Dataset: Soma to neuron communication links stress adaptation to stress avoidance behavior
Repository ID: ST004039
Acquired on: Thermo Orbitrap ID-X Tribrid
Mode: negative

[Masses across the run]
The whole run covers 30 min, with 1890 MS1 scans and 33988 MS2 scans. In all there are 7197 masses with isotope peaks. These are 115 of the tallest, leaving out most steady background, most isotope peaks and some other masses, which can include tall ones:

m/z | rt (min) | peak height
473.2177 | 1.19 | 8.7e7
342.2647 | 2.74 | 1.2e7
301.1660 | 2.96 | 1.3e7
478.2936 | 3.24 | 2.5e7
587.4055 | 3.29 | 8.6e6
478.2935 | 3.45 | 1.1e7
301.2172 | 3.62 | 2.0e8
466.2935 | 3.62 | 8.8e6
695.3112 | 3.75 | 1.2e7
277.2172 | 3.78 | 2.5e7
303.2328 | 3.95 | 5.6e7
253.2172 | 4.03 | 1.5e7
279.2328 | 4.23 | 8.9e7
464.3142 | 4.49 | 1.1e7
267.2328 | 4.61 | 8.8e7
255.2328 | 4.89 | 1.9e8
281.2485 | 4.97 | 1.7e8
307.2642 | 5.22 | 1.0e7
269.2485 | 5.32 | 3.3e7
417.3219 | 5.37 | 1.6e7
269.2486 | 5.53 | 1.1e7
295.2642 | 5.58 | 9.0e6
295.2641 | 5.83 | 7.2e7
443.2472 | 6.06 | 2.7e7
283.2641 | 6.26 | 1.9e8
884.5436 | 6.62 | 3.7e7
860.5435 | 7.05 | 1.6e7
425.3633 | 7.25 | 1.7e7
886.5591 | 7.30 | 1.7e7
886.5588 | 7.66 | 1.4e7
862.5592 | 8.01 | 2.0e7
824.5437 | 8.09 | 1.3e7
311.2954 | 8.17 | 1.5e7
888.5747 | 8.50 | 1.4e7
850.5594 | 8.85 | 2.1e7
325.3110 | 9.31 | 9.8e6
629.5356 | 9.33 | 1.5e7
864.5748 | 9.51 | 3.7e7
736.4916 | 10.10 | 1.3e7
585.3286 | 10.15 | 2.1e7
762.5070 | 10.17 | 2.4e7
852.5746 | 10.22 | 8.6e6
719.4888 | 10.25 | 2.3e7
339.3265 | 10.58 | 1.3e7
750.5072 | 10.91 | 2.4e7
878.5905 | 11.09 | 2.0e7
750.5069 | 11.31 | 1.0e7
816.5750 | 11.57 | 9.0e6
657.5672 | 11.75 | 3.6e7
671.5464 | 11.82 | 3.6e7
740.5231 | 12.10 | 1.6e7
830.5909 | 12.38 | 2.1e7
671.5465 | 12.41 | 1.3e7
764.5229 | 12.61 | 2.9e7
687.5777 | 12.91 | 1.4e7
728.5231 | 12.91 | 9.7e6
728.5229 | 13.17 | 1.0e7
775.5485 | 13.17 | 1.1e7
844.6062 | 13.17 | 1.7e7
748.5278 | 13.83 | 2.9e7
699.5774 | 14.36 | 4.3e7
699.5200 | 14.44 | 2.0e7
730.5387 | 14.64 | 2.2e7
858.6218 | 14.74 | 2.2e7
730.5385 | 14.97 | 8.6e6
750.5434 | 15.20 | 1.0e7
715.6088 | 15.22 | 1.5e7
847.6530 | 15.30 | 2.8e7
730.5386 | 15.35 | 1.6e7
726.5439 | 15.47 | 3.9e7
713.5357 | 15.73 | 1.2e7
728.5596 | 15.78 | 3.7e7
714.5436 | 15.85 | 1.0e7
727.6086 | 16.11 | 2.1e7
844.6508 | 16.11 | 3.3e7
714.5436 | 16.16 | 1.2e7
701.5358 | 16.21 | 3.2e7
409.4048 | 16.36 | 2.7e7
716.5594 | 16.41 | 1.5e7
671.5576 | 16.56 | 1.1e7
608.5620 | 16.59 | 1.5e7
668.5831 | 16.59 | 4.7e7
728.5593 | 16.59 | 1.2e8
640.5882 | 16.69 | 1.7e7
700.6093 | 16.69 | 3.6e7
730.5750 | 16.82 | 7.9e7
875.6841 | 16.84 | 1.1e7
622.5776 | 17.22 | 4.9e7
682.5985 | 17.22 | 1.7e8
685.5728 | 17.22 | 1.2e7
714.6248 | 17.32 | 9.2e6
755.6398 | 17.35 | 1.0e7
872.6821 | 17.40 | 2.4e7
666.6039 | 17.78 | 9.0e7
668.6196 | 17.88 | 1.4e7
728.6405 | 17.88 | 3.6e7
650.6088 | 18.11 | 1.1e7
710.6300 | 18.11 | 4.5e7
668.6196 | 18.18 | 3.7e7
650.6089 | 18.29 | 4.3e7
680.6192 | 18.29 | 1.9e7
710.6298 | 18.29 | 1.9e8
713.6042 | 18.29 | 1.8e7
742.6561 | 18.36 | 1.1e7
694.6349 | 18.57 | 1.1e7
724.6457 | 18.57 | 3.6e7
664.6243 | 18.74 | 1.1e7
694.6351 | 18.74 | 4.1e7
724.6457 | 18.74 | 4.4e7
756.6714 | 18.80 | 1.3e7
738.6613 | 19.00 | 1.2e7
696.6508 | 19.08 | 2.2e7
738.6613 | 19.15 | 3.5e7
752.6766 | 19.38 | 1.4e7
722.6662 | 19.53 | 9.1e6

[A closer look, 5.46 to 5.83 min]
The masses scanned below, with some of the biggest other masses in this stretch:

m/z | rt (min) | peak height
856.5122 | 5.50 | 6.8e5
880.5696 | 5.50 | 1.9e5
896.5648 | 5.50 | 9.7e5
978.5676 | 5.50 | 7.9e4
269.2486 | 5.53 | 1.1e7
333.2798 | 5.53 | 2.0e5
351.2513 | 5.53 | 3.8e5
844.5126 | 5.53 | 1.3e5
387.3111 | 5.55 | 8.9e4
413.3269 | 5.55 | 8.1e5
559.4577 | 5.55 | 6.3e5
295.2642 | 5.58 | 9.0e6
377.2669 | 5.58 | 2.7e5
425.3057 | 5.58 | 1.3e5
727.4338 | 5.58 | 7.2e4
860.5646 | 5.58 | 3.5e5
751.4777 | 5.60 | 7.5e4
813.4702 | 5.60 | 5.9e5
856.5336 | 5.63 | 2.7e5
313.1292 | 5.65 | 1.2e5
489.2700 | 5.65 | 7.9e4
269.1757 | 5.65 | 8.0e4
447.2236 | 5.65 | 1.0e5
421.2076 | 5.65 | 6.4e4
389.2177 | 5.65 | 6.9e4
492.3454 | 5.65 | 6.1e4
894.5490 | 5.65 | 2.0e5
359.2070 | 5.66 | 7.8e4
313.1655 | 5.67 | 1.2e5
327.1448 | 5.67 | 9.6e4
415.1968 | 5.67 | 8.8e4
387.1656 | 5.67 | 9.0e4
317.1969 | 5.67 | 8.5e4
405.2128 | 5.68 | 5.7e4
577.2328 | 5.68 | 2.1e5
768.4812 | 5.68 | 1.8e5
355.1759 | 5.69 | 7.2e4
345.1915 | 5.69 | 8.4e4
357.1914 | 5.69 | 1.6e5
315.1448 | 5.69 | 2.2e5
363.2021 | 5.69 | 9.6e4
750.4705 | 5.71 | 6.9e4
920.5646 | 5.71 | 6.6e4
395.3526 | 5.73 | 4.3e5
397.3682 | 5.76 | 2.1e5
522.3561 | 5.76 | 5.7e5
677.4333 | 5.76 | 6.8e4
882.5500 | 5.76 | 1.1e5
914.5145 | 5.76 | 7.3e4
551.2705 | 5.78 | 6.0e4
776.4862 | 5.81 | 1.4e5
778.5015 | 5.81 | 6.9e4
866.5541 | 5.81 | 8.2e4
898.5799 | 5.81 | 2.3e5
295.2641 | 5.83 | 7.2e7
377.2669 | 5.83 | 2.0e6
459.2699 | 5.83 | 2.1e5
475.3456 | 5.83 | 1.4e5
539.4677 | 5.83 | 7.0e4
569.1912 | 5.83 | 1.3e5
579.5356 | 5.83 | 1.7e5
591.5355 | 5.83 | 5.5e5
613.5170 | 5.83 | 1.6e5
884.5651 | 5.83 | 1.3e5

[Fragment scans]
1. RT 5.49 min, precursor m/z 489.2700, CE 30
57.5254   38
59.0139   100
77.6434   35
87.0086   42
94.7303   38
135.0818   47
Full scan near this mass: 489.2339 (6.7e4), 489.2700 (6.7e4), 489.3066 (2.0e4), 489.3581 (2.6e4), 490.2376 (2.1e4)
Best ion formula, uncertain: C24H41O10-. Another ion of the same compound would help confirm this. The spectrum may be mixed.
Assigned peaks:
m/z 59.0139 C2H3O2-
m/z 87.0086 C3H3O3-
m/z 135.0818 C9H11O-

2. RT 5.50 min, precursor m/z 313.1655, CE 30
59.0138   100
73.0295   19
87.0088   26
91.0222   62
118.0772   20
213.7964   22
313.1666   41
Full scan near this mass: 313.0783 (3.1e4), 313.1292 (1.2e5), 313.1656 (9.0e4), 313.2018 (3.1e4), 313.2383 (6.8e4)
Best ion formula, uncertain: C16H25O6-. This scan alone may not settle the call. The spectrum may be mixed.
Assigned peaks:
m/z 59.0138 C2H3O2-
m/z 73.0295 C3H5O2-
m/z 87.0088 C3H3O3-
m/z 313.1666 precursor

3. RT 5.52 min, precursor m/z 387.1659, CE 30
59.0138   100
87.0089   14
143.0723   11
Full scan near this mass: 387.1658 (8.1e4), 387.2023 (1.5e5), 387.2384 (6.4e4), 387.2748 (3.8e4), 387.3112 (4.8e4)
Composition C18H27O9-; not identified further.
Assigned peaks:
m/z 59.0138 C2H3O2-
m/z 87.0089 C3H3O3-

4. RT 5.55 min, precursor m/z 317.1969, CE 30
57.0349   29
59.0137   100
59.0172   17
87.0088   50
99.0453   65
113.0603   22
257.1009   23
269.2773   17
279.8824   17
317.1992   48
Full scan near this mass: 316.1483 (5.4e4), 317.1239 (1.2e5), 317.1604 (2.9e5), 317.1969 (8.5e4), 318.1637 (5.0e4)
Composition C16H29O6-; not identified further.
Assigned peaks:
m/z 57.0349 C3H5O-
m/z 59.0137 C2H3O2-
m/z 87.0088 C3H3O3-
m/z 99.0453 C5H7O2-
m/z 113.0603 C6H9O2-
m/z 317.1992 precursor

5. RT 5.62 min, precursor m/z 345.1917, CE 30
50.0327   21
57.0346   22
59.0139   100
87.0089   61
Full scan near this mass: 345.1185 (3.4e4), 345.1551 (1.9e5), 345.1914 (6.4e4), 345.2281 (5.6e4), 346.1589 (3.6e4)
Best ion formula, uncertain: C17H29O7-. The spectrum may be mixed.
Assigned peaks:
m/z 57.0346 C3H5O-
m/z 59.0139 C2H3O2-
m/z 87.0089 C3H3O3-

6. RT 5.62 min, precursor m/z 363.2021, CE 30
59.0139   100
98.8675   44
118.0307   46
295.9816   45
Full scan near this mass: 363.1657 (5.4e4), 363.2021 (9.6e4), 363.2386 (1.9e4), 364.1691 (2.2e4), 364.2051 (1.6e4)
Composition C17H31O8-; not identified further. This scan alone may not settle the call. Some main peaks are unassigned, so the spectrum may be mixed. The spectrum may be mixed.

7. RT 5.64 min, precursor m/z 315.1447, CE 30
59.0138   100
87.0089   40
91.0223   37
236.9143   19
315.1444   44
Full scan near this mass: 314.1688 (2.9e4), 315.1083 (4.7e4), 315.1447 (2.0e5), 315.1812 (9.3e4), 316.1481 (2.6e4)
Composition C15H23O7-; not identified further. This scan alone may not settle the call.
Assigned peaks:
m/z 59.0138 C2H3O2-
m/z 87.0089 C3H3O3-
m/z 315.1444 precursor

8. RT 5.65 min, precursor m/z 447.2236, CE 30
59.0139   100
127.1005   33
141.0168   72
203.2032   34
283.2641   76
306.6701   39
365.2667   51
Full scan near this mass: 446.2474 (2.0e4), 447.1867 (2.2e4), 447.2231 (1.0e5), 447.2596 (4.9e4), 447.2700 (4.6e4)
Best ion formula, uncertain: C21H35O10-. This scan alone may not settle the call. The spectrum may be mixed.

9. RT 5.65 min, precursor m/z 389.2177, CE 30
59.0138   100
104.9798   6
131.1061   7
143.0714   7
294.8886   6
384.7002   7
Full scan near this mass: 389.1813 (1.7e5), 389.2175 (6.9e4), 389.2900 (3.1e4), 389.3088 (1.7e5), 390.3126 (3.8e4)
Best ion formula, uncertain: C19H33O8-. The spectrum may be mixed.
Assigned peaks:
m/z 59.0138 C2H3O2-
m/z 143.0714 C7H11O3-

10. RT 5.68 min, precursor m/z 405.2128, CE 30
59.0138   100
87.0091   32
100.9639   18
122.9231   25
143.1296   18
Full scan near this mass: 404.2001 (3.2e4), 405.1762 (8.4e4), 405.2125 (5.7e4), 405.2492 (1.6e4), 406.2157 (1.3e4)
Composition C19H33O9-; not identified further. Another ion of the same compound would help confirm this.
Assigned peaks:
m/z 59.0138 C2H3O2-
m/z 87.0091 C3H3O3-

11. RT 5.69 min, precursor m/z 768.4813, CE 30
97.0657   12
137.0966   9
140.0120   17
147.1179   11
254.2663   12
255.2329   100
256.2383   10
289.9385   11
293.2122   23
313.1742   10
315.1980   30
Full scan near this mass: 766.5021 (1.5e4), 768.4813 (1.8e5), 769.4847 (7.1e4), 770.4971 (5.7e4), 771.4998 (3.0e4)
C41H71NO10P-; most likely C41H72NO10P as [M-H]-. No structure assigned.
Assigned peaks:
m/z 97.0657 C6H9O-
m/z 137.0966 C9H13O-
m/z 140.0120 C2H7NO4P-
m/z 147.1179 C11H15-
m/z 255.2329 C16H31O2-
m/z 293.2122 C18H29O3-
Structure candidates for C41H72NO10P [M-H]-, most likely first:
CCCCCCCCCCCCCCCC(=O)OCC(COP(=O)(O)OCCN)OC(=O)CCCC=CCC1C=CC(=O)C1C=CC(O)CCCCC, p=19%
other, p=81%

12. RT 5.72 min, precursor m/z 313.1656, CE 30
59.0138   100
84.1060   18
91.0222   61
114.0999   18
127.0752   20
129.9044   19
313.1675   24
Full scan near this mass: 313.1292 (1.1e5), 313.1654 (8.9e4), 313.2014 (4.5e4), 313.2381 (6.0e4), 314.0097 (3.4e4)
Best ion formula, uncertain: C16H25O6-. This scan alone may not settle the call. The spectrum may be mixed.

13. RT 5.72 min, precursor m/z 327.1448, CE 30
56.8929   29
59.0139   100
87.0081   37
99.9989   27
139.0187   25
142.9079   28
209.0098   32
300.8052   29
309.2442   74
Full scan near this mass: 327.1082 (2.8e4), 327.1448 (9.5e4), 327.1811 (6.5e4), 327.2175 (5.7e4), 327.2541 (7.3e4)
Best ion formula, uncertain: C16H23O7-. This scan alone may not settle the call. The spectrum may be mixed.

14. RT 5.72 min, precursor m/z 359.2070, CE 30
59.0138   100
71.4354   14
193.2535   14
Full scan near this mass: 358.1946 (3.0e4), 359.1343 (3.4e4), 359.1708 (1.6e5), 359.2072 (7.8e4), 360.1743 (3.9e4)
Composition C18H31O7-; not identified further. This scan alone may not settle the call. The spectrum may be mixed.
Assigned peaks:
m/z 59.0138 C2H3O2-

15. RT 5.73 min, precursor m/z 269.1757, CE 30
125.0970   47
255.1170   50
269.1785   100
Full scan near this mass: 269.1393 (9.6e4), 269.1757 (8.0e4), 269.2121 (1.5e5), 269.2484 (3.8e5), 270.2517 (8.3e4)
Composition C15H25O4-; not identified further. This scan alone may not settle the call. The spectrum may be mixed.

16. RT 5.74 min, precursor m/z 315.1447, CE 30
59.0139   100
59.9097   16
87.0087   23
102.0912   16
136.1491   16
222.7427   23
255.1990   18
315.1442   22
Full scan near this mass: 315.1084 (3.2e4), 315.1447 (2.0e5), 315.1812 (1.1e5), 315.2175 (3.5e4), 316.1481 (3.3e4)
Best ion formula, uncertain: C15H23O7-. This scan alone may not settle the call.
Assigned peaks:
m/z 59.0139 C2H3O2-
m/z 87.0087 C3H3O3-
m/z 315.1442 precursor

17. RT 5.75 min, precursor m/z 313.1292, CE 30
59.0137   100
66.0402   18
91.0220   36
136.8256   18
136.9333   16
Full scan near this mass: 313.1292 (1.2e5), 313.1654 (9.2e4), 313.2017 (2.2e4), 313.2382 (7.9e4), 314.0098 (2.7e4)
Best ion formula, uncertain: C15H21O7-. This scan alone may not settle the call. The spectrum may be mixed.
Assigned peaks:
m/z 59.0137 C2H3O2-

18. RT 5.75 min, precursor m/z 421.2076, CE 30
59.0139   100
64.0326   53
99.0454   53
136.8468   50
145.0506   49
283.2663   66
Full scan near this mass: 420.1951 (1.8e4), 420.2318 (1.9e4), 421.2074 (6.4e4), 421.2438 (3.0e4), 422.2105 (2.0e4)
Best ion formula, uncertain: C19H33O10-. This scan alone may not settle the call.
Assigned peaks:
m/z 59.0139 C2H3O2-
m/z 64.0326 C5H4-•
m/z 99.0454 C5H7O2-
m/z 145.0506 C6H9O4-

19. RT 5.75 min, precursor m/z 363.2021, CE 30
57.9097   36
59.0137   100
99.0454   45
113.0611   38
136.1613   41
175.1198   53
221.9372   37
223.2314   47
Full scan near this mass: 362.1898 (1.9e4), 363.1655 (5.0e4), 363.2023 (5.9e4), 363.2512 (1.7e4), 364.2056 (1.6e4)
Best ion formula, uncertain: C17H31O8-. This scan alone may not settle the call. Some main peaks are unassigned, so the spectrum may be mixed. The spectrum may be mixed.

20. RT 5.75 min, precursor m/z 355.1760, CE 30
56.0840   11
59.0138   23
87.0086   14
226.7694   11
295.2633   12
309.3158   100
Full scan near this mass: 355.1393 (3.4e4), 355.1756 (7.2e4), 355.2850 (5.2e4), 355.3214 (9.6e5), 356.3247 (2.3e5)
Best ion formula, uncertain: C18H27O7-. This scan alone may not settle the call. The spectrum may be mixed.

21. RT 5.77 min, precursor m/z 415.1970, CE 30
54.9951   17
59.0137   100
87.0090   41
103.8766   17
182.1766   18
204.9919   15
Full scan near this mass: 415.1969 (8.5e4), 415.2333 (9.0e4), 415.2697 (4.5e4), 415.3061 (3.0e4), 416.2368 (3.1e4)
Composition C20H31O9-; not identified further. This scan alone may not settle the call. The spectrum may be mixed.
Assigned peaks:
m/z 59.0137 C2H3O2-
m/z 87.0090 C3H3O3-

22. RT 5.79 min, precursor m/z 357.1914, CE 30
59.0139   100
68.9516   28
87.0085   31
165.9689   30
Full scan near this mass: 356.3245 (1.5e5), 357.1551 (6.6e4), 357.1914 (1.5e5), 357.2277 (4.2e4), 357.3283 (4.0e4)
Composition C18H29O7-; not identified further.
Assigned peaks:
m/z 59.0139 C2H3O2-
m/z 87.0085 C3H3O3-

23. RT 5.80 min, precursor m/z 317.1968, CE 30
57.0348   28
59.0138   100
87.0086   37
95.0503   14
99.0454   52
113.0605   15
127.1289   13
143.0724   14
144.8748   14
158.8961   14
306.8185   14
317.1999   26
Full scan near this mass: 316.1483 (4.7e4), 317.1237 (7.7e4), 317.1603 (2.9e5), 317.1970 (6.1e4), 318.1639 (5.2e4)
Composition C16H29O6-; not identified further.
Assigned peaks:
m/z 57.0348 C3H5O-
m/z 59.0138 C2H3O2-
m/z 87.0086 C3H3O3-
m/z 95.0503 C6H7O-
m/z 99.0454 C5H7O2-
m/z 113.0605 C6H9O2-
m/z 317.1999 precursor

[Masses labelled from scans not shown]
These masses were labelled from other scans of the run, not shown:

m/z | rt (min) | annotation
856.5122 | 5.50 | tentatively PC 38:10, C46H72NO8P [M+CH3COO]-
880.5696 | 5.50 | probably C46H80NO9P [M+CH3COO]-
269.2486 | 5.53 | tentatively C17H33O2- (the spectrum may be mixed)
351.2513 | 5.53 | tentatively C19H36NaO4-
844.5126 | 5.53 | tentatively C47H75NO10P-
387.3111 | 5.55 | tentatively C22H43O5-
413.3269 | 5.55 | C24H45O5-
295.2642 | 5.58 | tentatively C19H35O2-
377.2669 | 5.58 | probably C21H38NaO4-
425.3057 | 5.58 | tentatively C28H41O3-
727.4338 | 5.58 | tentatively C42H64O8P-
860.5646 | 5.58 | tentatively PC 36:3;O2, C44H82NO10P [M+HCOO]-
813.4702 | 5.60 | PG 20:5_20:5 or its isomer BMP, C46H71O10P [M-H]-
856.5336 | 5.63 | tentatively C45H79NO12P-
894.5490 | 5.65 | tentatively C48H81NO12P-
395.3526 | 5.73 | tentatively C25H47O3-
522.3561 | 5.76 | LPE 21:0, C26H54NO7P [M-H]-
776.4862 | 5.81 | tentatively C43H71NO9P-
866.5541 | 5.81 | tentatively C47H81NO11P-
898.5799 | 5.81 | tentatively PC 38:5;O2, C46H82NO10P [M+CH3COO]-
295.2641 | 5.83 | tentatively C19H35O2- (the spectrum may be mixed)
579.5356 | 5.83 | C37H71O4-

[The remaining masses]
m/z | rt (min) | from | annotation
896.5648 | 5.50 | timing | probably [M-H+CH3COONa]- of the molecule that gives 860.5646 (tentatively PC 36:3;O2)
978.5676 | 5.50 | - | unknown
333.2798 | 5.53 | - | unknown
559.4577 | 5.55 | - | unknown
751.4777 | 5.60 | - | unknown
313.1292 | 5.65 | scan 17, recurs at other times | tentatively C15H21O7- (the spectrum may be mixed) (perhaps background, or a peak's tail)
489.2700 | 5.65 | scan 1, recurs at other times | tentatively C24H41O10- (the spectrum may be mixed) (perhaps background, or a peak's tail)
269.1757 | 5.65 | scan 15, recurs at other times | probably C15H25O4- (the spectrum may be mixed) (perhaps background, or a peak's tail)
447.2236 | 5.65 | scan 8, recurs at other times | tentatively C21H35O10- (the spectrum may be mixed) (perhaps background, or a peak's tail)
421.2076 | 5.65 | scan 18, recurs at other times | tentatively C19H33O10- (perhaps background, or a peak's tail)
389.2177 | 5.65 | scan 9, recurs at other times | tentatively C19H33O8- (the spectrum may be mixed) (perhaps background, or a peak's tail)
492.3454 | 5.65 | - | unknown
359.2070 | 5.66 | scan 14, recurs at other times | probably C18H31O7- (the spectrum may be mixed) (perhaps background, or a peak's tail)
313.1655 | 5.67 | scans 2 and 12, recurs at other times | tentatively C16H25O6- (the spectrum may be mixed) (perhaps background, or a peak's tail)
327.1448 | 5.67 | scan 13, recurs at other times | tentatively C16H23O7- (the spectrum may be mixed) (perhaps background, or a peak's tail)
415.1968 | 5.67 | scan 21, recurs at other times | probably C20H31O9- (the spectrum may be mixed) (perhaps background, or a peak's tail)
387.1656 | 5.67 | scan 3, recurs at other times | C18H27O9- (perhaps background, or a peak's tail)
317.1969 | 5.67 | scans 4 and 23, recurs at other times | C16H29O6- (perhaps background, or a peak's tail)
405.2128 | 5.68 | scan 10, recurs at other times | probably C19H33O9- (perhaps background, or a peak's tail)
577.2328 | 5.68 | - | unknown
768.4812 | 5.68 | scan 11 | probably C41H72NO10P [M-H]-
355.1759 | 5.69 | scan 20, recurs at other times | tentatively C18H27O7- (the spectrum may be mixed) (perhaps background, or a peak's tail)
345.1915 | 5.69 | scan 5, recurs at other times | tentatively C17H29O7- (the spectrum may be mixed) (perhaps background, or a peak's tail)
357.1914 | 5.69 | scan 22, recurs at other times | C18H29O7- (perhaps background, or a peak's tail)
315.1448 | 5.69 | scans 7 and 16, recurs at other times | probably C15H23O7- (perhaps background, or a peak's tail)
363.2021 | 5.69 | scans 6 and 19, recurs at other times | probably C17H31O8- (the spectrum may be mixed) (perhaps background, or a peak's tail)
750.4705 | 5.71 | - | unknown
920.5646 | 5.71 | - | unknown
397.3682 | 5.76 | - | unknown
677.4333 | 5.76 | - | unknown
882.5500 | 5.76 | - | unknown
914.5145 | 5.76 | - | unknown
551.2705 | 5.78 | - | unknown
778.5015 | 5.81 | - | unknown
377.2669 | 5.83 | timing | probably [M-H+CH3COONa]- of the molecule that gives 295.2641 (tentatively C19H36O2)
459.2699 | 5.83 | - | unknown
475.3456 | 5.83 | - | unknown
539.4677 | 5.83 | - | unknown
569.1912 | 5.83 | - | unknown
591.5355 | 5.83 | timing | probably [2M-H]- of the molecule that gives 295.2641 (tentatively C19H36O2)
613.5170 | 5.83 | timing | probably [2M+Na-2H]- of the molecule that gives 295.2641 (tentatively C19H36O2)
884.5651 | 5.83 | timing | probably [M+HCOO]- of the molecule that gives 898.5799 (tentatively PC 38:5;O2)

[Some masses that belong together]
- At 5.58 min, 2 masses probably come from one molecule, tentatively PC 36:3;O2 (C44H82NO10P): 860.5646 [M+HCOO]- and 896.5648 [M-H+CH3COONa]-.
- At 5.81 min, 2 masses probably come from one molecule, tentatively PC 38:5;O2 (C46H82NO10P): 898.5799 [M+CH3COO]- and 884.5651 [M+HCOO]-.
- At 5.83 min, 4 masses probably come from one molecule, C19H36O2: 295.2641 [M-H]-, 377.2669 [M-H+CH3COONa]-, 591.5355 [2M-H]- and 613.5170 [2M+Na-2H]-.